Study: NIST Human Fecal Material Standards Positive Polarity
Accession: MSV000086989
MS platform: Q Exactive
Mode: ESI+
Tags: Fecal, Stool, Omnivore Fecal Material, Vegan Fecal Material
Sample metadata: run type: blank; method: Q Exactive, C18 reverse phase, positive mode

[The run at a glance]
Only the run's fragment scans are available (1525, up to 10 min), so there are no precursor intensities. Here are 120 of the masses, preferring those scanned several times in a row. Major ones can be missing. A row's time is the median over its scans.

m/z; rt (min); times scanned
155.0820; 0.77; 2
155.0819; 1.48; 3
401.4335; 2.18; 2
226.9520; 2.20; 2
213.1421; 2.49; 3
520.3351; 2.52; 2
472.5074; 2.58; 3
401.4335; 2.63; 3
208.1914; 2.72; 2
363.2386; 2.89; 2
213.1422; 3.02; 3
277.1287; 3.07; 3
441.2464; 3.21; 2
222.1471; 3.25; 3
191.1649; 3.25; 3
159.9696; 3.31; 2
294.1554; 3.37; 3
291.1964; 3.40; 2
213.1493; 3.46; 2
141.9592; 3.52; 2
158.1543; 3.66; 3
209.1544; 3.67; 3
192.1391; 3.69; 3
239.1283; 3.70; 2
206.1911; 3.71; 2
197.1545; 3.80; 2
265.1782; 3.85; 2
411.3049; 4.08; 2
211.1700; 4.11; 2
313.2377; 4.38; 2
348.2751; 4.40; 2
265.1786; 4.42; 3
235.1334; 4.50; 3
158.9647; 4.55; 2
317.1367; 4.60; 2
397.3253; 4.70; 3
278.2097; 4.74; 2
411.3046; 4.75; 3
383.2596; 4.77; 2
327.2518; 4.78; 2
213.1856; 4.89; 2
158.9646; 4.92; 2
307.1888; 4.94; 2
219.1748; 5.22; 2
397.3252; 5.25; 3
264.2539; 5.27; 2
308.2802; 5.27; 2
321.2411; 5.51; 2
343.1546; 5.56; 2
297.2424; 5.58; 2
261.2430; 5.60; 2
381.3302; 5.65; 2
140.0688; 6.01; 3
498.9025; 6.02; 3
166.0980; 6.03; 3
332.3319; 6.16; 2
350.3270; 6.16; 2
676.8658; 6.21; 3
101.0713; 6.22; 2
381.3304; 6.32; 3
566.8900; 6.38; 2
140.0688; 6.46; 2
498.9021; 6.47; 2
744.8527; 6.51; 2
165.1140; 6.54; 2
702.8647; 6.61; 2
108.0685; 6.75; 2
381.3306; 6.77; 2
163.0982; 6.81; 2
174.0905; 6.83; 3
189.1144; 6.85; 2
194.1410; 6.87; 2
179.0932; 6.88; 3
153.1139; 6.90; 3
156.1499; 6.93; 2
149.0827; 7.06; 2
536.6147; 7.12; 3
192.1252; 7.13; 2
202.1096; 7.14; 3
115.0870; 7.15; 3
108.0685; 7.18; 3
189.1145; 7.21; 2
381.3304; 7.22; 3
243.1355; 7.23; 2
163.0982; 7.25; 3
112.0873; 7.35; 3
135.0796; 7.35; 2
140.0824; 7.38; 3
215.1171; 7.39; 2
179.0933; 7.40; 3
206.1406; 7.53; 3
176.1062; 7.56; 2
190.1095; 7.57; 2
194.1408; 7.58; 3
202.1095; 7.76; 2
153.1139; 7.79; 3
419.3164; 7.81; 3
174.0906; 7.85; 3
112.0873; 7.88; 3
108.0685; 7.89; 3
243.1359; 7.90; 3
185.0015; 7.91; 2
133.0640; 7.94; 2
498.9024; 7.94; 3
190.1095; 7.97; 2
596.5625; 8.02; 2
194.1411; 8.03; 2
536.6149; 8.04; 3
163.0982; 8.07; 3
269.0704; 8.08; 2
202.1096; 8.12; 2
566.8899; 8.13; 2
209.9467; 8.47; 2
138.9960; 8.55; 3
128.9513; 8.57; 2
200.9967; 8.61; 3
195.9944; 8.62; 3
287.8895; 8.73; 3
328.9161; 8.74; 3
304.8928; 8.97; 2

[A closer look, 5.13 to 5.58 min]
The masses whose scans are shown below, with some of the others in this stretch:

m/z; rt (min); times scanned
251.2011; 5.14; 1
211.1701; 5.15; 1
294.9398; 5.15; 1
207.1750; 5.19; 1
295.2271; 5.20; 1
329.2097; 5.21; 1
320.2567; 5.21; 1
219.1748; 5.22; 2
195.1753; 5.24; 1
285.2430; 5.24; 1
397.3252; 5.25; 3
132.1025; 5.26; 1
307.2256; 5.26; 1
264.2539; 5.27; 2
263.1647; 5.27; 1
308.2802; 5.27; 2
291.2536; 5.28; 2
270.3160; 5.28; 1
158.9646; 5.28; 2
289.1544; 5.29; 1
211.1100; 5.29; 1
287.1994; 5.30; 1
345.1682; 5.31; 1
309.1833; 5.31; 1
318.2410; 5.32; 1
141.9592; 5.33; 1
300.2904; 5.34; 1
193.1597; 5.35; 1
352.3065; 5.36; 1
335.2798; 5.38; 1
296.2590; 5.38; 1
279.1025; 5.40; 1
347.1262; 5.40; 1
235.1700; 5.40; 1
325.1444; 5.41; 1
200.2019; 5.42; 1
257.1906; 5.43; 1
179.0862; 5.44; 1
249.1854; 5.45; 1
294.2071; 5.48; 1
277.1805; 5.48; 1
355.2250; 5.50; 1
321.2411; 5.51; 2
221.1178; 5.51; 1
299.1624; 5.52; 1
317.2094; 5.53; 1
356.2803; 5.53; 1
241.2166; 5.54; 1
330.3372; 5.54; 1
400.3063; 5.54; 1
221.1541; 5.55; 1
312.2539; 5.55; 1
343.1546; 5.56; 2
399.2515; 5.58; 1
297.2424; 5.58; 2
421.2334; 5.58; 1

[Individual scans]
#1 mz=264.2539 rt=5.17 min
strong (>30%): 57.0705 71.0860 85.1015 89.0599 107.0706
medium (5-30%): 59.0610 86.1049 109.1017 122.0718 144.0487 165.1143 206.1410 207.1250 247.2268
Assigned ions: 247.2268 C14H31O3+, 109.1017 C8H13+, 107.0706 C4H11O3+, 85.1015 C6H13+, 71.0860 C5H11+, 57.0705 C4H9+. Likely formula C14H30O3 ([M+NH4]+, ion C14H34NO3+). Confidence 0.92. Class: Organooxygen compounds.
Possible structures for C14H30O3 [M+NH4]+ (probability): 2-(2-decoxyethoxy)ethanol, CCCCCCCCCCOCCOCCO (0.13); 2-[2-(7-methylnonoxy)ethoxy]ethanol, CCC(C)CCCCCCOCCOCCO (0.10); 2-[2-(8-methylnonoxy)ethoxy]ethanol, CC(C)CCCCCCCOCCOCCO (0.05); 2-[2-(3-methylnonoxy)ethoxy]ethanol, CCCCCCC(C)CCOCCOCCO (0.03); CC(C)CCCC(C)CCOCCOCCO (in silico) (0.03); something else (0.66)

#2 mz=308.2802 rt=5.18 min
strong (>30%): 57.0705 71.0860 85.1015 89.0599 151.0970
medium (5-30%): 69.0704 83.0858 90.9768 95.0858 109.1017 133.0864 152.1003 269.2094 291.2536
Peaks explained: 291.2536 C16H35O4+, 151.0970 C6H15O4+, 109.1017 C8H13+, 85.1015 C6H13+, 71.0860 C5H11+, 57.0705 C4H9+. Likely formula C16H34O4 ([M+NH4]+, ion C16H38NO4+). Confidence 0.97. Class: Organooxygen compounds.
Possible structures for C16H34O4 [M+NH4]+ (probability): 2-[2-(2-decoxyethoxy)ethoxy]ethanol, CCCCCCCCCCOCCOCCOCCO (0.49); 2-[2-[2-(8-methylnonoxy)ethoxy]ethoxy]ethanol, CC(C)CCCCCCCOCCOCCOCCO (0.14); 2-[2-[2-(3-methylnonoxy)ethoxy]ethoxy]ethanol, CCCCCCC(C)CCOCCOCCOCCO (0.06); 2-[2-[2-(7-methylnonoxy)ethoxy]ethoxy]ethanol, CCC(C)CCCCCCOCCOCCOCCO (0.04); something else (0.27)

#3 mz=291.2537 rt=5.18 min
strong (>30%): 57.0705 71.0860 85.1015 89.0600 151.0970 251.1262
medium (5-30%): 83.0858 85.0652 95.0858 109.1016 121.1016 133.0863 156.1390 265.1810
Appears at about the same time as scan 2, and together they fit one molecule, C16H34O4, as [M+NH4]+ there and [M+H]+ here. That would make the ion C16H35O4+.

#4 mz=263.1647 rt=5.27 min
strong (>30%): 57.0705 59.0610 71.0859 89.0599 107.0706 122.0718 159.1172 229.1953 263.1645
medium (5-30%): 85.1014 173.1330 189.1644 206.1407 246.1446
Fragment formulas: 189.1644 C14H21+, 159.1172 C12H15+, 107.0706 C4H11O3+, 85.1014 C6H13+, 71.0859 C5H11+, 57.0705 C4H9+. The ion is C16H23O3+. Confidence 0.96.

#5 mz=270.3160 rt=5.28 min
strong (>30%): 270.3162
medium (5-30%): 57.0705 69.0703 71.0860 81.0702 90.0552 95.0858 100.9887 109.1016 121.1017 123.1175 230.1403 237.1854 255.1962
Assigned ions: 69.0703 C5H9+, 57.0705 C4H9+. Ion formula probably C18H40N+.

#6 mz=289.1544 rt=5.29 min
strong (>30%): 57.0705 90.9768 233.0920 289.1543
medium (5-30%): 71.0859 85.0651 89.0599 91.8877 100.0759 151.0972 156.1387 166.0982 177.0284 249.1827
Neutral losses: C4H8 to 233.0920. Fragments with one fitting formula: 156.1387 C9H18NO+, 100.0759 C5H10NO+, 89.0599 C4H9O2+, 85.0651 C5H9O+, 57.0705 C4H9+.

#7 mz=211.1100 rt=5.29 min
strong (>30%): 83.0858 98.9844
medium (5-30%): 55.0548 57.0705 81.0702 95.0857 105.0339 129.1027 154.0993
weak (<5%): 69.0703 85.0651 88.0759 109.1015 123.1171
Ion formula probably C8H20O4P+. Confidence 0.55. Class: Organic phosphoric acids and derivatives.
Possible structures for C8H19O4P [M+H]+ (probability): Octyl dihydrogen phosphate, CCCCCCCCOP(=O)(O)O (0.21); something else (0.79)

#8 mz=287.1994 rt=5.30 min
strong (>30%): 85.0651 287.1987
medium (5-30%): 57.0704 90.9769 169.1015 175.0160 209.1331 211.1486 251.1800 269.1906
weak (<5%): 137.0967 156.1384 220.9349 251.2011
Fragments with one fitting formula: 169.1015 C13H13+, 137.0967 C9H13O+, 85.0651 C5H9O+, 57.0704 C4H9+.

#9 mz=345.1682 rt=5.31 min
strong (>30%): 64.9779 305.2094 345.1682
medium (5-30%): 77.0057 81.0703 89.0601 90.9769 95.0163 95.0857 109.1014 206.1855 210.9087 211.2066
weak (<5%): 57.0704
Fragments with one fitting formula: 109.1014 C8H13+, 95.0857 C7H11+, 89.0601 C4H9O2+, 81.0703 C6H9+, 57.0704 C4H9+.

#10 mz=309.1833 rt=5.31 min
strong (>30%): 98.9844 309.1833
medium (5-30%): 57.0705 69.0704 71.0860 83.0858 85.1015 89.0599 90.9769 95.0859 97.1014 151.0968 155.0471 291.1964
Fragments: 98.9844 H4O4P+, 89.0599 C4H9O2+, 71.0860 C5H11+, 57.0705 C4H9+. Ion formula probably C14H30O5P+. Confidence 0.67.
Possible structures for C14H29O5P [M+H]+ (probability): phosphono tetradecanoate, CCCCCCCCCCCCCC(=O)OP(=O)(O)O (0.31); phosphono 2-ethyldodecanoate, CCCCCCCCCCC(CC)C(=O)OP(=O)(O)O (0.06); something else (0.63)

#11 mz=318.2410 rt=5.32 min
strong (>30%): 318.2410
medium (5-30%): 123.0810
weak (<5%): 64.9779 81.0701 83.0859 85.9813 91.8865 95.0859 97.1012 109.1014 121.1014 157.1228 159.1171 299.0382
The ion is C18H33NNaO2+. Another ion of the same compound would help confirm this. Confidence 0.96.

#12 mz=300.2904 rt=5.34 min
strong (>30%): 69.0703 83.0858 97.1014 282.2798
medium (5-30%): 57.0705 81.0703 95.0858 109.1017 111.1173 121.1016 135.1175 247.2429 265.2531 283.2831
Fragment formulas: 282.2798 C18H36NO+, 69.0703 C5H9+. The ion is C18H38NO2+. Confidence 1.00. Class: Fatty Acyls.

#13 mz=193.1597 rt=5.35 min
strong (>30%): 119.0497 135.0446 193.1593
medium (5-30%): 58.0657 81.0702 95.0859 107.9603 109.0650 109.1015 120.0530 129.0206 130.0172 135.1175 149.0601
Ion formula probably C13H21O+. This spectrum alone may not be enough to confirm it. Much of the strong signal is not assigned to this ion.

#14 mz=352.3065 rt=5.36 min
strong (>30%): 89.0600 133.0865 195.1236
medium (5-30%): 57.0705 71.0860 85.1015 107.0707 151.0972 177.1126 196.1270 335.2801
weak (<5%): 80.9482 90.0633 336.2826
Peaks explained: 195.1236 C8H19O5+, 57.0705 C4H9+. Likely formula C18H38O5 ([M+NH4]+, ion C18H42NO5+). Confidence 0.96. Class: Organooxygen compounds.
Possible structures for C18H38O5 [M+NH4]+ (probability): 2-[2-[2-(2-decoxyethoxy)ethoxy]ethoxy]ethanol, CCCCCCCCCCOCCOCCOCCOCCO (0.37); 2-[2-[2-[2-(8-methylnonoxy)ethoxy]ethoxy]ethoxy]ethanol, CC(C)CCCCCCCOCCOCCOCCOCCO (0.05); something else (0.58)

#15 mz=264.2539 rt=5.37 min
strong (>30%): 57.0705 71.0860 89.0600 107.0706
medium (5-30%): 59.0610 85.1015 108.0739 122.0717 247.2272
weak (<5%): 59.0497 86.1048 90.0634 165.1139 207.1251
Likely formula C14H30O3 ([M+NH4]+, ion C14H34NO3+). Confidence 0.94. Class: Organooxygen compounds.
Possible structures for C14H30O3 [M+NH4]+ (probability): 2-(2-decoxyethoxy)ethanol, CCCCCCCCCCOCCOCCO (0.13); 2-[2-(7-methylnonoxy)ethoxy]ethanol, CCC(C)CCCCCCOCCOCCO (0.10); 2-[2-(8-methylnonoxy)ethoxy]ethanol, CC(C)CCCCCCCOCCOCCO (0.05); 2-[2-(3-methylnonoxy)ethoxy]ethanol, CCCCCCC(C)CCOCCOCCO (0.03); CC(C)CCCC(C)CCOCCOCCO (in silico) (0.03); something else (0.66)

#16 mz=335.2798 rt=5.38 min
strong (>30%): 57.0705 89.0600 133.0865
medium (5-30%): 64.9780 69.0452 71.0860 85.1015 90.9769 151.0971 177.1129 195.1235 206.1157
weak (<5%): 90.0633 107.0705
Elutes with scan 14, and together they fit one molecule, C18H38O5, as [M+NH4]+ there and [M+H]+ here. Fragment formulas: 71.0860 C5H11+, 57.0705 C4H9+. Tentatively 2-[2-[2-(2-decoxyethoxy)ethoxy]ethoxy]ethanol, CCCCCCCCCCOCCOCCOCCOCCO or a related isomer (C18H38O5, [M+H]+). Confidence 0.69. Class: Organooxygen compounds.

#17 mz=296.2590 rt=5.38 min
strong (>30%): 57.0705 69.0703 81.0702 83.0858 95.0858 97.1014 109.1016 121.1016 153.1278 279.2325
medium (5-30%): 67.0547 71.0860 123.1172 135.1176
Assigned ions: 279.2325 C18H31O2+, 81.0702 C6H9+, 69.0703 C5H9+. The ion is C18H34NO2+. Confidence 0.98.

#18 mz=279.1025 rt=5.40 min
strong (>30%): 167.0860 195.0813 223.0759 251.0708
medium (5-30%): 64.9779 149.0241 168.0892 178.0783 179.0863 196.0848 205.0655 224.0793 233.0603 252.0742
Fragments: 251.0708 C16H11O3+, 223.0759 C15H11O2+, 195.0813 C14H11O+, 167.0860 C13H11+. The ion is C18H15O3+. Confidence 1.00.

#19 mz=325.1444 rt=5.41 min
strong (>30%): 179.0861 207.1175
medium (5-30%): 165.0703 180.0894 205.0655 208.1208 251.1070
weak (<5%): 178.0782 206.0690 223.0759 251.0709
Assigned ions: 207.1175 C16H15+, 205.0655 C15H9O+, 179.0861 C14H11+. Likely formula C20H20O4 ([M+H]+, ion C20H21O4+). Confidence 0.97.

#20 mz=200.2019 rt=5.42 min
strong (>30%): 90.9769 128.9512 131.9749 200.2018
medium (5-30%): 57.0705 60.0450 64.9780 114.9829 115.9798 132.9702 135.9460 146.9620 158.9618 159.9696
Reads as inorganic or metal-containing ion. Confidence 0.80.

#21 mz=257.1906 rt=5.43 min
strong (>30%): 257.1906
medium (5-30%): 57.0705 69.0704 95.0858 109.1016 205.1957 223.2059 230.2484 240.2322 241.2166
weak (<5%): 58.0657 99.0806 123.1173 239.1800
Neutral losses: H2O to 239.1800. Fragments: 109.1016 C8H13+, 95.0858 C7H11+, 69.0704 C5H9+, 57.0705 C4H9+. Ion formula probably C18H25O+.

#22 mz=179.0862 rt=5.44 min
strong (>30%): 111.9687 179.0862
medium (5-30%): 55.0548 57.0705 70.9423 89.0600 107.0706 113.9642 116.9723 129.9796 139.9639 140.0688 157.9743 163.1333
Reads as inorganic or metal-containing ion. Confidence 0.80.

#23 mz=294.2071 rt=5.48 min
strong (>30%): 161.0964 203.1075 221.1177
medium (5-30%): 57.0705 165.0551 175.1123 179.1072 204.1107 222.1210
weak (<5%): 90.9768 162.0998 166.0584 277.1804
Peaks explained: 221.1177 C13H17O3+, 161.0964 C11H13O+, 57.0705 C4H9+. The ion is C17H28NO3+. Confidence 1.00. Class: Benzene and substituted derivatives.

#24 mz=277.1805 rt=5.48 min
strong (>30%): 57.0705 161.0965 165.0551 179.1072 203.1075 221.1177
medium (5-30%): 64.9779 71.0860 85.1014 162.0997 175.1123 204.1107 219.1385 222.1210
Neutral losses: C4H8 to 221.1177. Fragment formulas: 221.1177 C13H17O3+, 161.0965 C11H13O+. Likely formula C17H24O3 ([M+H]+, ion C17H25O3+). Confidence 0.86.

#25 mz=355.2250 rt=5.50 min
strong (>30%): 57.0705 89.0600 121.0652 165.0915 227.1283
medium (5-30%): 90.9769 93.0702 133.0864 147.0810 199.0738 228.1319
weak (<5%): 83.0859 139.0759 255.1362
Fragments with one fitting formula: 133.0864 C6H13O3+, 121.0652 C8H9O+, 93.0702 C7H9+, 89.0600 C4H9O2+, 57.0705 C4H9+. Tentative formulas, best first: C16H36O6P+ 0.14.

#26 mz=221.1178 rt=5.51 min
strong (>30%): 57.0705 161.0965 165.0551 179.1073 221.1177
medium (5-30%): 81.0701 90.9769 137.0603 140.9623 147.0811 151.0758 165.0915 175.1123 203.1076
Assigned ions: 179.1073 C11H15O2+, 175.1123 C12H15O+, 165.0551 C9H9O3+, 161.0965 C11H13O+, 147.0811 C10H11O+, 57.0705 C4H9+. The ion is C13H17O3+. Confidence 1.00.

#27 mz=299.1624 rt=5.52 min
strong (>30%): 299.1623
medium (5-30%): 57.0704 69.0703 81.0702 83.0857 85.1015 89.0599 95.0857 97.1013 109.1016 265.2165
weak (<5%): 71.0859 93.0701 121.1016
Elutes with scan 24, and the two masses fit one molecule, C17H24O3, as [M+H]+ there and [M+Na]+ here. That would make the ion C17H24NaO3+.

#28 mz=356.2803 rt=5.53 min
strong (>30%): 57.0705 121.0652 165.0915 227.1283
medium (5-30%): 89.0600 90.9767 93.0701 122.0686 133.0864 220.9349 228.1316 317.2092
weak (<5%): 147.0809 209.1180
Fragment formulas: 227.1283 C12H19O4+, 165.0915 C10H13O2+, 121.0652 C8H9O+, 93.0701 C7H9+, 57.0705 C4H9+. [M+NH4]+ of C20H34O4, probably CC(C)(C)CC(C)(C)c1ccc(OCCOCCOCCO)cc1. Confidence 0.71. Class: Benzene and substituted derivatives.
Possible structures for C20H34O4 [M+NH4]+ (probability): CC(C)(C)CC(C)(C)c1ccc(OCCOCCOCCO)cc1 (0.71); something else (0.29)

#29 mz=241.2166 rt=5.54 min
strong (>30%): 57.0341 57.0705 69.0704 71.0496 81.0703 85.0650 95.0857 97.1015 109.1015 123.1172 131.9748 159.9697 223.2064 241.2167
Neutral losses: H2O to 223.2064. Fragments with one fitting formula: 95.0857 C7H11+, 85.0650 C5H9O+, 69.0704 C5H9+, 57.0705 C4H9+, 57.0341 C3H5O+.

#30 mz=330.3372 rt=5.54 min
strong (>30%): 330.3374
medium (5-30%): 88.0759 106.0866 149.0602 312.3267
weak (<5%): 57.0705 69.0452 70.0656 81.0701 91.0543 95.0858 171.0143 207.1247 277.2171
Neutral losses: H2O to 312.3267. Assigned ions: 312.3267 C20H42NO+, 106.0866 C4H12NO2+, 88.0759 C4H10NO+. Likely formula C20H43NO2 ([M+H]+, ion C20H44NO2+). Confidence 0.79.
Possible structures (probability): 2-[hexadecyl(2-hydroxyethyl)amino]ethanol, CCCCCCCCCCCCCCCCN(CCO)CCO as [M+H]+ (0.38); eicosanoate, CCCCCCCCCCCCCCCCCCCC(=O)O as [M+NH4]+ (0.09); something else (0.53)

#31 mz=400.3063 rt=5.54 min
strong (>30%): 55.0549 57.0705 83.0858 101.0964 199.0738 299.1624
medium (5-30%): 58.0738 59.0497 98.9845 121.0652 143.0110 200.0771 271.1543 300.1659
Likely formula C22H38O5 ([M+NH4]+, ion C22H42NO5+).

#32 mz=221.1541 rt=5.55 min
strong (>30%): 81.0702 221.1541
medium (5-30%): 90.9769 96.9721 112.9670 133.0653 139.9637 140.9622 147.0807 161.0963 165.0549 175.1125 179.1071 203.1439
Neutral losses: H2O to 203.1439, C3H6 to 179.1071, C2H6O to 175.1125. Assigned product ions: 175.1125 C12H15O+, 161.0963 C11H13O+, 133.0653 C9H9O+, 81.0702 C6H9+. [M+H]+ of C14H20O2; best candidate, uncertain: 1-(4-ethoxyphenyl)-4-methylpentan-1-one, CCOc1ccc(C(=O)CCC(C)C)cc1. Confidence 0.61. Class: Organooxygen compounds.
Possible structures for C14H20O2 [M+H]+ (probability): 1-(4-ethoxyphenyl)-4-methylpentan-1-one, CCOc1ccc(C(=O)CCC(C)C)cc1 (0.61); something else (0.39)

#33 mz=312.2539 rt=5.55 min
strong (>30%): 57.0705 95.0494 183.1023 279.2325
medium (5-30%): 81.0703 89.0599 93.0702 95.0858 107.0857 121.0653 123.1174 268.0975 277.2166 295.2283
Fragments: 183.1023 C10H15O3+, 121.0653 C8H9O+, 95.0494 C6H7O+, 57.0705 C4H9+. The ion is C18H34NO3+. Confidence 1.00.

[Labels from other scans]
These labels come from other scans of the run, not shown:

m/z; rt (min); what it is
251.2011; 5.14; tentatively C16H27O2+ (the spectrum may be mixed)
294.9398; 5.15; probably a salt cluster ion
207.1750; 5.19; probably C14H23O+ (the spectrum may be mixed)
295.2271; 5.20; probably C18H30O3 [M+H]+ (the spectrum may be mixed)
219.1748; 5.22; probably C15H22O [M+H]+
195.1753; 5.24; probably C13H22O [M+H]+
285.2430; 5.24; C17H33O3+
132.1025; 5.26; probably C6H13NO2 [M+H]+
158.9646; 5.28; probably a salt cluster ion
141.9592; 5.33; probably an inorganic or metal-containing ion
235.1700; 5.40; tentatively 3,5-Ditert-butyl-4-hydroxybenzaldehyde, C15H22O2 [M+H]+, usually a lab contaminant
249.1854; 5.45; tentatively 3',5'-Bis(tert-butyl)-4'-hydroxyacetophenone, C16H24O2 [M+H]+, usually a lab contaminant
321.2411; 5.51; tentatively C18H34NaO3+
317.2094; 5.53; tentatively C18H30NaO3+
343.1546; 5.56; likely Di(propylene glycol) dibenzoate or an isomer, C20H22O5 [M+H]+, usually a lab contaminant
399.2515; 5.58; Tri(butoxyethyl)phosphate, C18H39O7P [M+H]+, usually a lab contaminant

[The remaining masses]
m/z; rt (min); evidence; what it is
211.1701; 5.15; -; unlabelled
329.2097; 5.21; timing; probably [M+K]+ of the molecule that gives 291.2536 (C16H34O4)
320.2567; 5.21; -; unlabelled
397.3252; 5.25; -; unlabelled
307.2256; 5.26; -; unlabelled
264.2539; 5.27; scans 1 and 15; probably C14H30O3 [M+NH4]+
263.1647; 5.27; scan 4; C16H23O3+
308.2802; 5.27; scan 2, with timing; probably [M+NH4]+ of the molecule that gives 291.2536 (C16H34O4)
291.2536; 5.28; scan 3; probably C16H34O4 [M+H]+
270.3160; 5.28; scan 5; tentatively C18H40N+
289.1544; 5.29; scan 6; unlabelled
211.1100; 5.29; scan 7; tentatively C8H20O4P+
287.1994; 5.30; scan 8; unlabelled
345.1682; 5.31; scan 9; unlabelled
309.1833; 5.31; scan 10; tentatively C14H30O5P+
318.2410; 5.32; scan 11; probably C18H33NNaO2+
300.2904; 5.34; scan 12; C18H38NO2+
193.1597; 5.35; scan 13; tentatively C13H21O+ (the spectrum may be mixed)
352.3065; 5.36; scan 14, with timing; probably [M+NH4]+ of the molecule that gives 335.2798 (C18H38O5), usually a lab contaminant
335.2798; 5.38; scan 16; tentatively 2-[2-[2-(2-decoxyethoxy)ethoxy]ethoxy]ethanol or an isomer, C18H38O5 [M+H]+, usually a lab contaminant
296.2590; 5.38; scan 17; C18H34NO2+
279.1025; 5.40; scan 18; C18H15O3+
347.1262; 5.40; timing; probably [M+Na]+ of the molecule that gives 325.1444 (C20H20O4)
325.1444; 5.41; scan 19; probably C20H20O4 [M+H]+
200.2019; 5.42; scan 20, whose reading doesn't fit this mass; unlabelled
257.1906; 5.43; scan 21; tentatively C18H25O+
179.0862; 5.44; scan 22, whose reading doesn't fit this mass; unlabelled
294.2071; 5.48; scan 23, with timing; probably [M+NH4]+ of the molecule that gives 277.1805 (C17H24O3)
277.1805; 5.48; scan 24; probably C17H24O3 [M+H]+
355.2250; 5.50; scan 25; unlabelled
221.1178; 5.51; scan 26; C13H17O3+
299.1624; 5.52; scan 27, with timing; probably [M+Na]+ of the molecule that gives 277.1805 (C17H24O3)
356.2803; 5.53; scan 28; likely CC(C)(C)CC(C)(C)c1ccc(OCCOCCOCCO)cc1, C20H34O4 [M+NH4]+, usually a lab contaminant
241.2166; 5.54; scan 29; unlabelled
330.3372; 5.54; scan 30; probably C20H43NO2 [M+H]+
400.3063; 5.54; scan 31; probably C22H38O5 [M+NH4]+
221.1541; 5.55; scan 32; tentatively 1-(4-ethoxyphenyl)-4-methylpentan-1-one, C14H20O2 [M+H]+
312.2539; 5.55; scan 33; C18H34NO3+
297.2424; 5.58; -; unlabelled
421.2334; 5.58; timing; probably [M+Na]+ of the molecule that gives 399.2515 (Tri(butoxyethyl)phosphate), usually a lab contaminant

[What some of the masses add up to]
- At 5.28 min, 3 masses probably come from one molecule, C16H34O4: 291.2536 [M+H]+, 308.2802 [M+NH4]+ and 329.2097 [M+K]+.
- At 5.38 min, 2 masses probably come from one molecule, tentatively 2-[2-[2-(2-decoxyethoxy)ethoxy]ethoxy]ethanol or an isomer (C18H38O5), usually a lab contaminant: 335.2798 [M+H]+ and 352.3065 [M+NH4]+.
- At 5.41 min, 2 masses probably come from one molecule, C20H20O4: 325.1444 [M+H]+ and 347.1262 [M+Na]+.
- At 5.48 min, 3 masses probably come from one molecule, C17H24O3: 277.1805 [M+H]+, 299.1624 [M+Na]+ and 294.2071 [M+NH4]+.
- At 5.58 min, 2 masses probably come from one molecule, Tri(butoxyethyl)phosphate (C18H39O7P), usually a lab contaminant: 399.2515 [M+H]+ and 421.2334 [M+Na]+.